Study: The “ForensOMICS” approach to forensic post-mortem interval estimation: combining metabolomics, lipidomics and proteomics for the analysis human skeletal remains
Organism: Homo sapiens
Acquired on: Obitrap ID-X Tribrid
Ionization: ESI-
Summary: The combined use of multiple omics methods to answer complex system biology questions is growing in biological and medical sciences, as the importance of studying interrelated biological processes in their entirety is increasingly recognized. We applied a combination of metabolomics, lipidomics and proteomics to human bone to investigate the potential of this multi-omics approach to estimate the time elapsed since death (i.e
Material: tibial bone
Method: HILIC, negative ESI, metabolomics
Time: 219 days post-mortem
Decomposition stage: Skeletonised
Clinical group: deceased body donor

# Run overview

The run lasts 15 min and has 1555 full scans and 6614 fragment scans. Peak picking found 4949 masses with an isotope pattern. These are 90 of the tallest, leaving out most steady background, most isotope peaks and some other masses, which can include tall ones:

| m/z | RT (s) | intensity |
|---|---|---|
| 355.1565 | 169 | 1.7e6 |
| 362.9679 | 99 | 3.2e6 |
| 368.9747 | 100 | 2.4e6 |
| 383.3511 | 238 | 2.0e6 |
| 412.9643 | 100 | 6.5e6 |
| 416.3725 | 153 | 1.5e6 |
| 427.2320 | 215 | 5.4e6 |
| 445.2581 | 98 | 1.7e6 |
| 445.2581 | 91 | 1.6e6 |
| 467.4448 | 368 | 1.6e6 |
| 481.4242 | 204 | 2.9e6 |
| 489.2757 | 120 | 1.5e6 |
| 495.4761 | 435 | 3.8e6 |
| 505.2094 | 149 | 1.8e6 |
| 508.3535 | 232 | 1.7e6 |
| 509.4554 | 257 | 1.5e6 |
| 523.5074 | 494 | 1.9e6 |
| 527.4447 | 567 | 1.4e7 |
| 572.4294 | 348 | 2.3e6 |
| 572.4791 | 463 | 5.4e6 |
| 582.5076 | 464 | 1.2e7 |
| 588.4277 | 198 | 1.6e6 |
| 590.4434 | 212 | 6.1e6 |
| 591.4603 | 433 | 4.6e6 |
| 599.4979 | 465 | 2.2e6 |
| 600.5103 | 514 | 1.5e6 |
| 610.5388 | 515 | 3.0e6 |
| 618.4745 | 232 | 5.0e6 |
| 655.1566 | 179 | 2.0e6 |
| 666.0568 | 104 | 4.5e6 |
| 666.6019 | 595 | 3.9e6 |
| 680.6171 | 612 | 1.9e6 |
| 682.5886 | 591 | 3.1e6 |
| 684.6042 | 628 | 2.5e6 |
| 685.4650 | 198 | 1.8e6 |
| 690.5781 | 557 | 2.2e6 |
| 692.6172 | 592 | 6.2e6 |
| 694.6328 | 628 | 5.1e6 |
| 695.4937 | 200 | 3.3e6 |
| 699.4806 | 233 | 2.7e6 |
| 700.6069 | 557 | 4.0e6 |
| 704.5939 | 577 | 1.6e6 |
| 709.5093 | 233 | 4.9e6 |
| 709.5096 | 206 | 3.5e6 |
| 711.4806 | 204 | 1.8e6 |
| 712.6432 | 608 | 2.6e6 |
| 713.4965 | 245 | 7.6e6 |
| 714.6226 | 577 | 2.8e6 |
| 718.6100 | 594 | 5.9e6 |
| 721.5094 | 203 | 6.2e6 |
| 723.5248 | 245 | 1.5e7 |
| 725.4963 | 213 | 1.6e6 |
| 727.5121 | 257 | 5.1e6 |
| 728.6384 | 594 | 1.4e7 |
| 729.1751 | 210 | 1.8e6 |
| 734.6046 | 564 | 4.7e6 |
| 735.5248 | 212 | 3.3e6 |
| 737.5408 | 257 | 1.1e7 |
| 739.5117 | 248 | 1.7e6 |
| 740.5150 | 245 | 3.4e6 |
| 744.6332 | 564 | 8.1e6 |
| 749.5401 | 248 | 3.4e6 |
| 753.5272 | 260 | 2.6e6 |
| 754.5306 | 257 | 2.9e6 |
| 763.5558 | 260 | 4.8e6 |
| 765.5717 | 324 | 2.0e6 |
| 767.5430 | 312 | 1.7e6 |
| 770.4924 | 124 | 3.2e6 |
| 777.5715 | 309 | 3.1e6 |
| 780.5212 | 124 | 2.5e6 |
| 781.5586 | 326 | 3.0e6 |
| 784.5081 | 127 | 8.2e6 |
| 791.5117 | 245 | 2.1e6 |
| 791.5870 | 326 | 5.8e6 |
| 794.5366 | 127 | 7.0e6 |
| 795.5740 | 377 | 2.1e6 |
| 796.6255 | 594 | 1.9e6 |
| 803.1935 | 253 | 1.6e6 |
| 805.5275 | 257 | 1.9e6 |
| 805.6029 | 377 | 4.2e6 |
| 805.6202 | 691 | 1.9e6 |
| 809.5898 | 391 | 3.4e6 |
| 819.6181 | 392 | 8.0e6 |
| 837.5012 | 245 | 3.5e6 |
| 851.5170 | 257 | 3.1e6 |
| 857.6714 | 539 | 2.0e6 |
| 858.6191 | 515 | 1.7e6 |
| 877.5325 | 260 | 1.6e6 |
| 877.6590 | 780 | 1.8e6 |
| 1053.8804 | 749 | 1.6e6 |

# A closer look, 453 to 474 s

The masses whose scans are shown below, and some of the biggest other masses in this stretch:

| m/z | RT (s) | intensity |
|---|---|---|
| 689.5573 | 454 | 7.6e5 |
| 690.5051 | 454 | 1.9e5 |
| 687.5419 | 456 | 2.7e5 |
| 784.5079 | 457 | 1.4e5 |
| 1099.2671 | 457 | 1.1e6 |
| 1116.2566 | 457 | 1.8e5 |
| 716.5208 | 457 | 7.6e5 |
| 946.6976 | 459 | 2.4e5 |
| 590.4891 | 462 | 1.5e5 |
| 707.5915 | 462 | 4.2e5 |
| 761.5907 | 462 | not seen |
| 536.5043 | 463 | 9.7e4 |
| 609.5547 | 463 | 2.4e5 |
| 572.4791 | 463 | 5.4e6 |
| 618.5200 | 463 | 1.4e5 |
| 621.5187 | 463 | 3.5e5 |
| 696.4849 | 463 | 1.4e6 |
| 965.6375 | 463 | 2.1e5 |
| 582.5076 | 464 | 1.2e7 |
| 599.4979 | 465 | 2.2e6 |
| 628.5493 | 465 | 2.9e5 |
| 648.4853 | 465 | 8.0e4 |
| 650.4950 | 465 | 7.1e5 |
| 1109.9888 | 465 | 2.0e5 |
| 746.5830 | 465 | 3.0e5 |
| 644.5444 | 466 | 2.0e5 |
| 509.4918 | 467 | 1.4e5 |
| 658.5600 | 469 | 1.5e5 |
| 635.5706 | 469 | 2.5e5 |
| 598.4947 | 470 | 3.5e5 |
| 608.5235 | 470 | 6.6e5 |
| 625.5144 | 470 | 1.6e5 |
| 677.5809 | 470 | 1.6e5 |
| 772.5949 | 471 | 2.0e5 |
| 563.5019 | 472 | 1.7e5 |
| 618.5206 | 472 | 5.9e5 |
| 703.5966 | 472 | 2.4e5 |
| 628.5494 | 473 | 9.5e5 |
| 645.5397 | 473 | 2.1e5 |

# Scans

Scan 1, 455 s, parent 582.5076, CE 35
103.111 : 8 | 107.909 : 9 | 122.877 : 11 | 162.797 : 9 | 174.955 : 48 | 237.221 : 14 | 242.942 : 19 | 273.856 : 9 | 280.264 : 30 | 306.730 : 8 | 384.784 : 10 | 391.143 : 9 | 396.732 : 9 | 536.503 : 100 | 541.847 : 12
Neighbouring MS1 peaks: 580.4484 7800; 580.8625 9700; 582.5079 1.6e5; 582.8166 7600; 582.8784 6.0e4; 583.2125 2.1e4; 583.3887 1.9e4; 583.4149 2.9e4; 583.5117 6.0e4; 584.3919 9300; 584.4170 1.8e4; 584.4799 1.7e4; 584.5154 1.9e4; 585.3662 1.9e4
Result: The ion is C35H68NO5-. Confidence 0.98. Class: Sphingolipids. A better scan would help confirm this.
Assigned peaks: 237.221 C16H29O-; 280.264 C18H34NO-; 536.503 C34H66NO3- loss of CH2O2

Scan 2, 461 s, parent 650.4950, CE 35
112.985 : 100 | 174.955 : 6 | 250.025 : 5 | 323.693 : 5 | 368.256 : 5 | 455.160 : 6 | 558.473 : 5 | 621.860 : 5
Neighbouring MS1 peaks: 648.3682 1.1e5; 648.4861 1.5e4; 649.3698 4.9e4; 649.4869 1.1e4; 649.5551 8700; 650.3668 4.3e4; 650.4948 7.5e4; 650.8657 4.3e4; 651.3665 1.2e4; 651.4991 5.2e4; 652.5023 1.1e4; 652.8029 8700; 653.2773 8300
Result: Comes out with scan 1, and together they fit one molecule, C34H67NO3, as [M+HCOO]- there and [M+HCOO+HCOONa]- here. So this ion is probably C36H69NNaO7-.
Assigned peaks: 112.985 C2H2NaO4-; 558.473 C32H64NO6- loss of C4H5NaO

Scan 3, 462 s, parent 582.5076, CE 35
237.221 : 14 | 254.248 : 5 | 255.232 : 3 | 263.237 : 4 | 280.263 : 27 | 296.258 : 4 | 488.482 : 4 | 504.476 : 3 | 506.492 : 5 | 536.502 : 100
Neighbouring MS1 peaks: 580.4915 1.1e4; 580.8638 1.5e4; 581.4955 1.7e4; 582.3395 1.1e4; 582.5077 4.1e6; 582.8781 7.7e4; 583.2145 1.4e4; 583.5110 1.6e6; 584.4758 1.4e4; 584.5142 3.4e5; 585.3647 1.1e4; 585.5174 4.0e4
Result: The ion is C35H68NO5-. Confidence 1.00. Class: Sphingolipids.
Assigned peaks: 237.221 C16H29O-; 254.248 C16H32NO-; 263.237 C18H31O-; 280.263 C18H34NO-; 488.482 C33H62NO- loss of C2H6O4; 506.492 C33H64NO2- loss of C2H4O3; 536.502 C34H66NO3- loss of CH2O2

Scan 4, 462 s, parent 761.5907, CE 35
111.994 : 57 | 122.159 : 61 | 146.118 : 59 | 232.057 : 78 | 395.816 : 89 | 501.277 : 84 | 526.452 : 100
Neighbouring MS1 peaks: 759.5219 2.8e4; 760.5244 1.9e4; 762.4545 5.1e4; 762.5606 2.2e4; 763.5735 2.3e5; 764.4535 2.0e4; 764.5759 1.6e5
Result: Ion formula probably C46H81O8-. A better scan would help confirm this. Some main peaks are unassigned, so the spectrum may be mixed.

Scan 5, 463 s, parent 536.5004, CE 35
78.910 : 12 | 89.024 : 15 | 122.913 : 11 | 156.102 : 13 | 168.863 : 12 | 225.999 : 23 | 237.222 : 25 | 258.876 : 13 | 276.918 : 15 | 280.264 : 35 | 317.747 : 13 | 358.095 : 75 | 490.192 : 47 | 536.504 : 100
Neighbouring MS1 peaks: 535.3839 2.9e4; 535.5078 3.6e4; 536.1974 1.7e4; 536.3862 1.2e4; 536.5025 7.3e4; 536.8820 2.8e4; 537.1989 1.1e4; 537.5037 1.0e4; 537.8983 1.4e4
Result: Comes out with scan 1, whose fragments include this mass, so it may be a piece broken off in the ion source. Without that clue: The ion is C34H66NO3-. Some main peaks are unassigned, so the spectrum may be mixed.

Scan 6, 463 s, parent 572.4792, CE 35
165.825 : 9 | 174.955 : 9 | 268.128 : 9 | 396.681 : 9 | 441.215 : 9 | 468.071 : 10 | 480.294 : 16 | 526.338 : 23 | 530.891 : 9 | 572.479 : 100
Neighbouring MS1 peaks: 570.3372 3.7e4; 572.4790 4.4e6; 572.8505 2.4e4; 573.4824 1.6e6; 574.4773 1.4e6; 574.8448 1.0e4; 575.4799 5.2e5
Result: Appears at about the same time as scan 1, and the two masses fit one molecule, C34H67NO3, as [M+HCOO]- there and [M+Cl]- here. So this ion is probably C34H67ClNO3-.

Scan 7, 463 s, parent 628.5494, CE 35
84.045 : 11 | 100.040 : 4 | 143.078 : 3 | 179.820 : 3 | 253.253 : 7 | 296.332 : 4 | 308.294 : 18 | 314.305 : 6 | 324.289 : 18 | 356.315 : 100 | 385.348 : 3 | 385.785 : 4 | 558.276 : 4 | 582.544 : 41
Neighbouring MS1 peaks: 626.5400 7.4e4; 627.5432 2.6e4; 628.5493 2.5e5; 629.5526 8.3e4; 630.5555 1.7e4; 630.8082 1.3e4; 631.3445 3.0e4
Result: The ion is C37H74NO6-. Confidence 1.00. Class: Sphingolipids.
Assigned peaks: 84.045 C4H6NO-; 253.253 C17H33O-; 296.332 C20H42N-; 308.294 C20H38NO-; 314.305 C19H40NO2-; 324.289 C20H38NO2-; 356.315 C21H42NO3-; 582.544 C36H72NO4- loss of CH2O2

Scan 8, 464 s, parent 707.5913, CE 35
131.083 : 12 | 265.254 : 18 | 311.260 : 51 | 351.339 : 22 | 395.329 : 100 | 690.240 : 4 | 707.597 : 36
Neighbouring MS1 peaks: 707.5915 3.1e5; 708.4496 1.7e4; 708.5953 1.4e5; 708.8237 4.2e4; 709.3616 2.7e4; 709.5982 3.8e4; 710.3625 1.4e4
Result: Formula candidates: C42H79N2O6-, score 0.16. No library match.

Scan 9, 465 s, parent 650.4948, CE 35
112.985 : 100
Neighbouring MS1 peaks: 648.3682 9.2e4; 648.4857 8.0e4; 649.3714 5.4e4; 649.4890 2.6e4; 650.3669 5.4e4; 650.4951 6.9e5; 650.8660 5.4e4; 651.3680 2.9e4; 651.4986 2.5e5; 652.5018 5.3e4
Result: Appears at about the same time as scan 1, and the two masses fit one molecule, C34H67NO3, as [M+HCOO]- there and [M+HCOO+HCOONa]- here. Without that clue: Ion formula probably C36H67F3NO5-. This ion alone may not settle the call. Confidence 0.72.
Assigned peaks: 112.985 C2F3O2-

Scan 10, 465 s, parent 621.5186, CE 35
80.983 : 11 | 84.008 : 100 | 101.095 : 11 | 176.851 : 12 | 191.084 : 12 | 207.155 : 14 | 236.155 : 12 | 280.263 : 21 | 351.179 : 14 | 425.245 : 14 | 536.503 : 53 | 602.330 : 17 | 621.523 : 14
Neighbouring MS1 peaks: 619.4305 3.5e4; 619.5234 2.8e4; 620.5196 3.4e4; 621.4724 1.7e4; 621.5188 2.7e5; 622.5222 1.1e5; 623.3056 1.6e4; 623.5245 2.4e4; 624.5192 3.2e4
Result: Formula candidates: C37H69N2O5-, score 0.29; C34H73N2O5S-, score 0.09. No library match.

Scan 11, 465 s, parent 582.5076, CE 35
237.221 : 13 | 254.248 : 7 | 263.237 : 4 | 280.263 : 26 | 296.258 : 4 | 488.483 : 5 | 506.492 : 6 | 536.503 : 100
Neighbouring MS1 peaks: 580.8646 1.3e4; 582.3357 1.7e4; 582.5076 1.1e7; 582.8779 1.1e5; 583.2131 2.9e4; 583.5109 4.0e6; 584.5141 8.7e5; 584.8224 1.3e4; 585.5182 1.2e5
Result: The ion is C35H68NO5-. Confidence 1.00. Class: Sphingolipids.
Assigned peaks: 237.221 C16H29O-; 254.248 C16H32NO-; 280.263 C18H34NO-; 296.258 C18H34NO2-; 488.483 C33H62NO- loss of C2H6O4; 506.492 C33H64NO2- loss of C2H4O3; 536.503 C34H66NO3- loss of CH2O2

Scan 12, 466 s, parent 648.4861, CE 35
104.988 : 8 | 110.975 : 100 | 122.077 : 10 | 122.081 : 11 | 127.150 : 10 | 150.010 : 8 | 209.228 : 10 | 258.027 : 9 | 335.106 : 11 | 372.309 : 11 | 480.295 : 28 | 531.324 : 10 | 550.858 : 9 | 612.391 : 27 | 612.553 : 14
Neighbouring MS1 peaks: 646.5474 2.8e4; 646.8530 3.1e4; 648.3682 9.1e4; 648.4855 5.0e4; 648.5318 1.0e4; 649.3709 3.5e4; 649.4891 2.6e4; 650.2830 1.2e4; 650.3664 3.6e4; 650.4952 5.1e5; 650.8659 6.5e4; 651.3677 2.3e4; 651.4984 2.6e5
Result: Formula candidates: C35H70NO7S-, score 0.09. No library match. The spectrum may be mixed.

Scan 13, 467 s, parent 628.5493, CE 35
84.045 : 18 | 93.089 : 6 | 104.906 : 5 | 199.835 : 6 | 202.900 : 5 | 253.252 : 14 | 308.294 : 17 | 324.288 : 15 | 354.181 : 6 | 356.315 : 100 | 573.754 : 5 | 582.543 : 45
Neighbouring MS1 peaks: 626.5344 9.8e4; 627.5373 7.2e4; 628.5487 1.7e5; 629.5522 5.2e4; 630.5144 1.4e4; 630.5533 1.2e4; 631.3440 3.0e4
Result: The ion is C37H74NO6-. Confidence 1.00. Class: Sphingolipids.
Assigned peaks: 84.045 C4H6NO-; 253.252 C17H33O-; 308.294 C20H38NO-; 324.288 C20H38NO2-; 356.315 C21H42NO3-; 582.543 C36H72NO4- loss of CH2O2

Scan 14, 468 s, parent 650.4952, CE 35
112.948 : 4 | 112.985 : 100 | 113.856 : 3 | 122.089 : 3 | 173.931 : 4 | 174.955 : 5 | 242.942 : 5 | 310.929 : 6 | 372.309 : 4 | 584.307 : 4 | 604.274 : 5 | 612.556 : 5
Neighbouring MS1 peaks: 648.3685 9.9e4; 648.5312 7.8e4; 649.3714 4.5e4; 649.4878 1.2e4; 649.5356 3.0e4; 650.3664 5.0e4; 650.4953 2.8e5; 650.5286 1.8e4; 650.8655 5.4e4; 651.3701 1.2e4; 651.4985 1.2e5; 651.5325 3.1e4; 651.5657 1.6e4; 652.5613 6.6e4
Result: This mass peaks at the same time as that of scan 1, and together they fit one molecule, C34H67NO3, as [M+HCOO]- there and [M+HCOO+HCOONa]- here. So this ion is probably C36H69NNaO7-.
Assigned peaks: 112.985 C2H2NaO4-; 372.309 C21H42NO4-

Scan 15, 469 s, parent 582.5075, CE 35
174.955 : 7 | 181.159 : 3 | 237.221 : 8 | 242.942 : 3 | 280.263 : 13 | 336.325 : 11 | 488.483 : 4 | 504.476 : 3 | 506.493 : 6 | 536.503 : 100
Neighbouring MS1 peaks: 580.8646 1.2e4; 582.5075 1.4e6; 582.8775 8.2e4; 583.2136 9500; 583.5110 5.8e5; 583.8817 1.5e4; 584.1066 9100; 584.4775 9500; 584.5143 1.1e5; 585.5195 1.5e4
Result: The ion is C35H68NO5-. Confidence 1.00. Class: Sphingolipids.
Assigned peaks: 237.221 C16H29O-; 280.263 C18H34NO-; 336.325 C22H42NO-; 488.483 C33H62NO- loss of C2H6O4; 506.493 C33H64NO2- loss of C2H4O3; 536.503 C34H66NO3- loss of CH2O2

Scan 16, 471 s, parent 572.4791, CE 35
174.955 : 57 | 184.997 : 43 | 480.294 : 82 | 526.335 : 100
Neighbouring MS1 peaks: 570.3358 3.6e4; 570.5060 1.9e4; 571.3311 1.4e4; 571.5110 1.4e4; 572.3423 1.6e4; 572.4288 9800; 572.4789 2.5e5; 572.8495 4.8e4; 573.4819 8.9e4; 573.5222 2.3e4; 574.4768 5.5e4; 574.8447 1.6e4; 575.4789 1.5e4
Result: This mass peaks at the same time as that of scan 1, and the two masses fit one molecule, C34H67NO3, as [M+HCOO]- there and [M+Cl]- here. The ion is then C34H67ClNO3-.

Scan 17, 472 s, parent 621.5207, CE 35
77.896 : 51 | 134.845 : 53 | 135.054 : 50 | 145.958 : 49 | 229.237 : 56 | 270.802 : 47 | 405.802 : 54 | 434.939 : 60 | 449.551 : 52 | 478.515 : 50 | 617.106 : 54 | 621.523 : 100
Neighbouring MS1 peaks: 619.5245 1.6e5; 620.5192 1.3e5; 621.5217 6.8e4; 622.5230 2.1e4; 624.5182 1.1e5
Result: Likely inorganic or metal-containing ion. Confidence 0.65.

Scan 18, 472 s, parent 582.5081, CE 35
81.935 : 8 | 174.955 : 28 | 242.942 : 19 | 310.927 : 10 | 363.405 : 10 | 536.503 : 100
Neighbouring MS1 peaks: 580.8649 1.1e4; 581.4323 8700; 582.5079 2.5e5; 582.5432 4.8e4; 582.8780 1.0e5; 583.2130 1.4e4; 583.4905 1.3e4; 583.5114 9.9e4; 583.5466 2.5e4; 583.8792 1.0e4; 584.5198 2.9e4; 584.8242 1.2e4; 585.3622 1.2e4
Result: Ion formula probably C35H68NO5-. Confidence 0.63.
Assigned peaks: 536.503 C34H66NO3- loss of CH2O2

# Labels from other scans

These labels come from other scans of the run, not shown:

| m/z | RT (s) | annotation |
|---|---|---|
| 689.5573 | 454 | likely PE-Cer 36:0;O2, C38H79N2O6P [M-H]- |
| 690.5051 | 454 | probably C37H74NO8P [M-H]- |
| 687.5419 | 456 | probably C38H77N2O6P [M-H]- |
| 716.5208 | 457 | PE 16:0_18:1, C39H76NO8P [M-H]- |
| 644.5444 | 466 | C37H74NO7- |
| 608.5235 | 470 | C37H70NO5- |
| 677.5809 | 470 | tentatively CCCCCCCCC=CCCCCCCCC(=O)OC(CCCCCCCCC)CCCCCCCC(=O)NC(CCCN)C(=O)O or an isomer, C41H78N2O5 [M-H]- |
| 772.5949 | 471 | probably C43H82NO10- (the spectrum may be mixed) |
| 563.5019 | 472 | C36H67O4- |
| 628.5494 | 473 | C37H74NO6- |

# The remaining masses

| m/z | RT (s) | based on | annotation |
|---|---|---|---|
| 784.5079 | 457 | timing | probably [M-H+HCOONa]- of the molecule that gives 716.5208 (PE 16:0_18:1) |
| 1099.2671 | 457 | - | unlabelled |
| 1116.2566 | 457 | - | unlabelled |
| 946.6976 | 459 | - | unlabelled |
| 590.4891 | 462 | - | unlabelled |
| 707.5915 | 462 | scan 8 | unlabelled |
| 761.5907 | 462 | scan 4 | tentatively C46H81O8- (the spectrum may be mixed) (not in the survey scan, so doubtful) |
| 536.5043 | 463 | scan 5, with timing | C34H66NO3-, probably an in-source fragment of the molecule that gives 582.5076 (C34H67NO3) |
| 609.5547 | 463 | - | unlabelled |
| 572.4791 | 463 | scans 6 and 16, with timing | probably [M+Cl]- of the molecule that gives 582.5076 (C34H67NO3) |
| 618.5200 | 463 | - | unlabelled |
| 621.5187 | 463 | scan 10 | unlabelled |
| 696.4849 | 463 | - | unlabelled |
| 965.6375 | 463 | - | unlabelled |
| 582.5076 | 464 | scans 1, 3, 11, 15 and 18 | probably C35H68NO5-, which with 572.4791, 599.4979, 650.4950 and 536.5043 fits [M+HCOO]- of C34H67NO3 |
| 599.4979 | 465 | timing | probably [M+NO3]- of the molecule that gives 582.5076 (C34H67NO3) |
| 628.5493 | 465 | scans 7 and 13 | C37H74NO6- |
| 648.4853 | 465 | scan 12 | unlabelled |
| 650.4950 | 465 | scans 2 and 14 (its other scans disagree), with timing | probably [M+HCOO+HCOONa]- of the molecule that gives 582.5076 (C34H67NO3) |
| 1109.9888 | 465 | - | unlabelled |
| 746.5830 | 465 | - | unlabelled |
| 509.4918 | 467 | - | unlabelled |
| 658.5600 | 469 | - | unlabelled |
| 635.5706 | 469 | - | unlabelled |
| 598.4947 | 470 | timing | probably [M+Cl]- of the molecule that gives 608.5235 (C36H69NO3) |
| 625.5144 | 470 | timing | probably [M+NO3]- of the molecule that gives 608.5235 (C36H69NO3) |
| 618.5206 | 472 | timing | probably [M+Cl]- of the molecule that gives 628.5494 (C36H73NO4) |
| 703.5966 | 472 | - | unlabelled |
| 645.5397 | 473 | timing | probably [M+NO3]- of the molecule that gives 628.5494 (C36H73NO4) |

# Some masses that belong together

- At 457 s, 2 masses probably come from one molecule, PE 16:0_18:1 (C39H76NO8P): 716.5208 [M-H]- and 784.5079 [M-H+HCOONa]-.
- At 464 s, 5 masses probably come from one molecule, C34H67NO3: 582.5076 [M+HCOO]-, 572.4791 [M+Cl]-, 599.4979 [M+NO3]-, 650.4950 [M+HCOO+HCOONa]- and 536.5043 fragment.
- At 470 s, 3 masses probably come from one molecule, C36H69NO3: 608.5235 [M+HCOO]-, 598.4947 [M+Cl]- and 625.5144 [M+NO3]-.
- At 473 s, 3 masses probably come from one molecule, C36H73NO4: 628.5494 [M+HCOO]-, 618.5206 [M+Cl]- and 645.5397 [M+NO3]-.